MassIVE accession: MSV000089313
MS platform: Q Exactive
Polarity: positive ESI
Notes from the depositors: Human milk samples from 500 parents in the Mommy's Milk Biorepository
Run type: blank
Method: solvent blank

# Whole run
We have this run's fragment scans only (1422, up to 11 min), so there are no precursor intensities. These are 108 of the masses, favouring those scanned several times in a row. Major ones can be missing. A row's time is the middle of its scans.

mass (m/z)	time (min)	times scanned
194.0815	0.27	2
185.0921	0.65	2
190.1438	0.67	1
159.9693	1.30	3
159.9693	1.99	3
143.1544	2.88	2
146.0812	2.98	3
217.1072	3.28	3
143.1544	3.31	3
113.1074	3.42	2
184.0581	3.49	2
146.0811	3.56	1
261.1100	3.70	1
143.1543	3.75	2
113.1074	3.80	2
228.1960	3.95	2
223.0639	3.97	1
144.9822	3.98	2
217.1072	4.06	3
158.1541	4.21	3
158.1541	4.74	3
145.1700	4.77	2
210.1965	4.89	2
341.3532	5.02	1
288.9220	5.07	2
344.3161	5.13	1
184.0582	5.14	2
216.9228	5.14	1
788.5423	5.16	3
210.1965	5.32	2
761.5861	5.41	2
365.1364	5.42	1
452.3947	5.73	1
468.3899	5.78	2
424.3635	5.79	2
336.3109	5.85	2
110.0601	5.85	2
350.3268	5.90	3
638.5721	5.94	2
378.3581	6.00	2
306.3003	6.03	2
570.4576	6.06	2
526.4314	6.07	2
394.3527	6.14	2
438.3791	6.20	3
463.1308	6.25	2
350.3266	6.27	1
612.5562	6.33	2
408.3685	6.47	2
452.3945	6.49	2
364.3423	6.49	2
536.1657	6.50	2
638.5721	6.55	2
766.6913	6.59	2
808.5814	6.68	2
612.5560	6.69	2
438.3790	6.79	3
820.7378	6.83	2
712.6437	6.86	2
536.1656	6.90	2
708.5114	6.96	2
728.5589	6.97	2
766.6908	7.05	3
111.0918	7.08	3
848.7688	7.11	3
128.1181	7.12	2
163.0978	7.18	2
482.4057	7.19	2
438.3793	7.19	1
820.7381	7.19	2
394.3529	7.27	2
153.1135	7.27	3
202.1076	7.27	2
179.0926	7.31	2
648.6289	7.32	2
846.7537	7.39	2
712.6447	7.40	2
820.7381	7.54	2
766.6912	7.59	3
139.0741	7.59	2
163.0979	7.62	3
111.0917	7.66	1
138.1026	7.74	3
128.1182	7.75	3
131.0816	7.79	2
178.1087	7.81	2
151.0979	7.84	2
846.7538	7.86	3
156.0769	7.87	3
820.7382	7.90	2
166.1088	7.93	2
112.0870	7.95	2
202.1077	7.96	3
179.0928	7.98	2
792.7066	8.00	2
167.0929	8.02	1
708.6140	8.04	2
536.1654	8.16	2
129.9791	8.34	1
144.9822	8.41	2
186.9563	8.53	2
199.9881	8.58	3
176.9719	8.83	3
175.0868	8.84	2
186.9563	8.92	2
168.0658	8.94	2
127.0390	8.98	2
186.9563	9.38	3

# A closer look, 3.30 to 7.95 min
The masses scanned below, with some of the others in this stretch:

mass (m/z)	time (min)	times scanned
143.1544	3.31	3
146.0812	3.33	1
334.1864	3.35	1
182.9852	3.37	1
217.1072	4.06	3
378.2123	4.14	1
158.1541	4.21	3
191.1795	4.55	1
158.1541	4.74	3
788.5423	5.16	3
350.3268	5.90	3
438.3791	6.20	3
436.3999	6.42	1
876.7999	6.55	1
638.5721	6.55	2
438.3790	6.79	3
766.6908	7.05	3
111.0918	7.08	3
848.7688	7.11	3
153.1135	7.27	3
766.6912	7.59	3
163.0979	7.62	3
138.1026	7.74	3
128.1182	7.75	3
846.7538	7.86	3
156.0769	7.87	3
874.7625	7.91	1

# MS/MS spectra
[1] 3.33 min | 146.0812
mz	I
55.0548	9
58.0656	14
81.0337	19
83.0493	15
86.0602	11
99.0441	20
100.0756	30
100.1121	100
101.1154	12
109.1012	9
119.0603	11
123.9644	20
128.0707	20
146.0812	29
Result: Composition C6H12NO3+; not identified further.

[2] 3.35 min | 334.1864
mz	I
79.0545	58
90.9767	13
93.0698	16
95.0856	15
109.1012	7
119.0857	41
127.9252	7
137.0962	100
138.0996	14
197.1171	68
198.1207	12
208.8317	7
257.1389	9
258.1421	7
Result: C15H28NO7+; most likely C15H24O7 as [M+NH4]+. No structure assigned.
Peaks:
257.1389 = C13H21O5+
197.1171 = C11H17O3+
137.0962 = C9H13O+
119.0857 = C9H11+
109.1012 = C8H13+
95.0856 = C7H11+
93.0698 = C7H9+
79.0545 = C6H7+

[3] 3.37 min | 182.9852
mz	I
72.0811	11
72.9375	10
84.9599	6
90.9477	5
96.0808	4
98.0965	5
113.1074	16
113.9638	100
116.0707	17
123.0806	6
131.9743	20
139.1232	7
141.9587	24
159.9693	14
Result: Reads as inorganic or metal-containing ion.

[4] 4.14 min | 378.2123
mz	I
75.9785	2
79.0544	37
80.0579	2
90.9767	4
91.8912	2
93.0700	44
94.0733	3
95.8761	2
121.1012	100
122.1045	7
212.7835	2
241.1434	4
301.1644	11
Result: C17H32NO8+; most likely C17H28O8 as [M+NH4]+. No structure assigned.
Chance of each structure for C17H28O8 [M+NH4]+:
4,6,8-triacetyloxynonan-2-yl acetate, CC(=O)OC(C)CC(CC(CC(C)OC(C)=O)OC(C)=O)OC(C)=O (21%)
[5-acetyloxy-3,3-bis(2-acetyloxyethyl)pentyl] acetate, CC(=O)OCCC(CCOC(C)=O)(CCOC(C)=O)CCOC(C)=O (14%)
[(2R,3R,4R,5S)-3,4,5-triacetyloxynonan-2-yl] acetate, CCCCC(OC(C)=O)C(OC(C)=O)C(OC(C)=O)C(C)OC(C)=O (6%)
something else (59%)
Peaks:
301.1644 = C15H25O6+
121.1012 = C9H13+
93.0700 = C7H9+
79.0544 = C6H7+

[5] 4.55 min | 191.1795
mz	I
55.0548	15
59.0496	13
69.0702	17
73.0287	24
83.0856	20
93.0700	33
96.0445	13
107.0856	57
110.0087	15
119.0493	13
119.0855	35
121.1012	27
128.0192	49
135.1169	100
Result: Composition C14H23+; not identified further. May be an in-source fragment.
Peaks:
135.1169 = C10H15+
121.1012 = C9H13+
119.0855 = C9H11+
107.0856 = C8H11+
93.0700 = C7H9+
83.0856 = C6H11+
69.0702 = C5H9+
55.0548 = C4H7+

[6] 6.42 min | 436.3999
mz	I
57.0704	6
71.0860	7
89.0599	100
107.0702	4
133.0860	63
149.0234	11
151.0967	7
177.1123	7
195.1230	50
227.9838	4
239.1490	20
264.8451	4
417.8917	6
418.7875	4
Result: C24H54NO5+; most likely C24H50O5 as [M+NH4]+. No structure assigned. Likely class: Organooxygen compounds.
Chance of each structure for C24H50O5 [M+NH4]+:
2-[2-[2-(2-hexadecoxyethoxy)ethoxy]ethoxy]ethanol, CCCCCCCCCCCCCCCCOCCOCCOCCOCCO (51%)
something else (49%)
Peaks:
195.1230 = C8H19O5+
151.0967 = C6H15O4+
107.0702 = C4H11O3+
71.0860 = C5H11+
57.0704 = C4H9+

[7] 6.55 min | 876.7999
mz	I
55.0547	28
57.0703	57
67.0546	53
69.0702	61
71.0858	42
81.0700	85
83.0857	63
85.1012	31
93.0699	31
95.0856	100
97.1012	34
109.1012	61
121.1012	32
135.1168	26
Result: C55H106NO6+; most likely C55H102O6 as [M+NH4]+. No structure assigned. Likely class: Glycerolipids.
Peaks:
135.1168 = C10H15+
121.1012 = C9H13+
109.1012 = C8H13+
97.1012 = C7H13+
95.0856 = C7H11+
93.0699 = C7H9+
85.1012 = C6H13+
83.0857 = C6H11+
81.0700 = C6H9+
71.0858 = C5H11+
69.0702 = C5H9+
67.0546 = C5H7+
57.0703 = C4H9+
55.0547 = C4H7+

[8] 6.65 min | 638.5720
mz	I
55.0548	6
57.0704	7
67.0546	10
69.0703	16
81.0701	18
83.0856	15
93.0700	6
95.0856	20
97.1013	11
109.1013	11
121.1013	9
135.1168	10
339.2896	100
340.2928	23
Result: diacylglycerol; DG 18:1_18:1; C39H72O5; [M+NH4]+.
Peaks:
339.2896 = C21H39O3+
135.1168 = C10H15+
121.1013 = C9H13+
109.1013 = C8H13+
97.1013 = C7H13+
95.0856 = C7H11+
93.0700 = C7H9+
83.0856 = C6H11+
81.0701 = C6H9+
69.0703 = C5H9+
67.0546 = C5H7+
57.0704 = C4H9+
55.0548 = C4H7+

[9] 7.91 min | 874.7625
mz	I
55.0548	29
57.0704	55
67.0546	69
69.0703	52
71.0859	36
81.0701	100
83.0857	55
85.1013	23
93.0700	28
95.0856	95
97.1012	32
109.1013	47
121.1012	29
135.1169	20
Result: Composition C58H100NO4+; not identified further. Another ion of the same compound would help confirm this.
Peaks:
135.1169 = C10H15+
121.1012 = C9H13+
109.1013 = C8H13+
97.1012 = C7H13+
95.0856 = C7H11+
93.0700 = C7H9+
85.1013 = C6H13+
83.0857 = C6H11+
81.0701 = C6H9+
71.0859 = C5H11+
69.0703 = C5H9+
67.0546 = C5H7+
57.0704 = C4H9+
55.0548 = C4H7+

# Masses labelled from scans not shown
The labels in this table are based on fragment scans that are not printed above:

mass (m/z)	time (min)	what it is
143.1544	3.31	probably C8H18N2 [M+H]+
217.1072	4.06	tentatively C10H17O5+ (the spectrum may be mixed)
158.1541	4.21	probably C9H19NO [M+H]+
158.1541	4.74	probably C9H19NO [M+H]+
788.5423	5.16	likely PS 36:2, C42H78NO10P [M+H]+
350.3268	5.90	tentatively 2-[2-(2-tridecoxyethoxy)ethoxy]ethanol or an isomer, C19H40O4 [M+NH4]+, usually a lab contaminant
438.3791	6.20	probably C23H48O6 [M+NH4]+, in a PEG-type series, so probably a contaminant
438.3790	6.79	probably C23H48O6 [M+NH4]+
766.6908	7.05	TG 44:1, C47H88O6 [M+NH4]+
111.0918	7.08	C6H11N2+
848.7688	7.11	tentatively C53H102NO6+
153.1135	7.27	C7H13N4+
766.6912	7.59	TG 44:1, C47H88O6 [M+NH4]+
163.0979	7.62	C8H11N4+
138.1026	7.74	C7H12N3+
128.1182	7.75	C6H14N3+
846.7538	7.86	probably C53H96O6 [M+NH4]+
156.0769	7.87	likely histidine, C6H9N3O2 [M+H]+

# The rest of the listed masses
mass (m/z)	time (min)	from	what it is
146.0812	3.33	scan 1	probably C6H12NO3+
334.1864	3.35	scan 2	probably C15H24O7 [M+NH4]+
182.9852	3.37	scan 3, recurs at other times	probably an inorganic or metal-containing ion (perhaps background, or a peak's tail)
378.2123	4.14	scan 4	probably C17H28O8 [M+NH4]+
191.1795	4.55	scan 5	C14H23+
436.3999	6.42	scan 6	probably C24H50O5 [M+NH4]+
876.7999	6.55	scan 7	probably C55H102O6 [M+NH4]+
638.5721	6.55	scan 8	DG 18:1_18:1, C39H72O5 [M+NH4]+
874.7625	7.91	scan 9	probably C58H100NO4+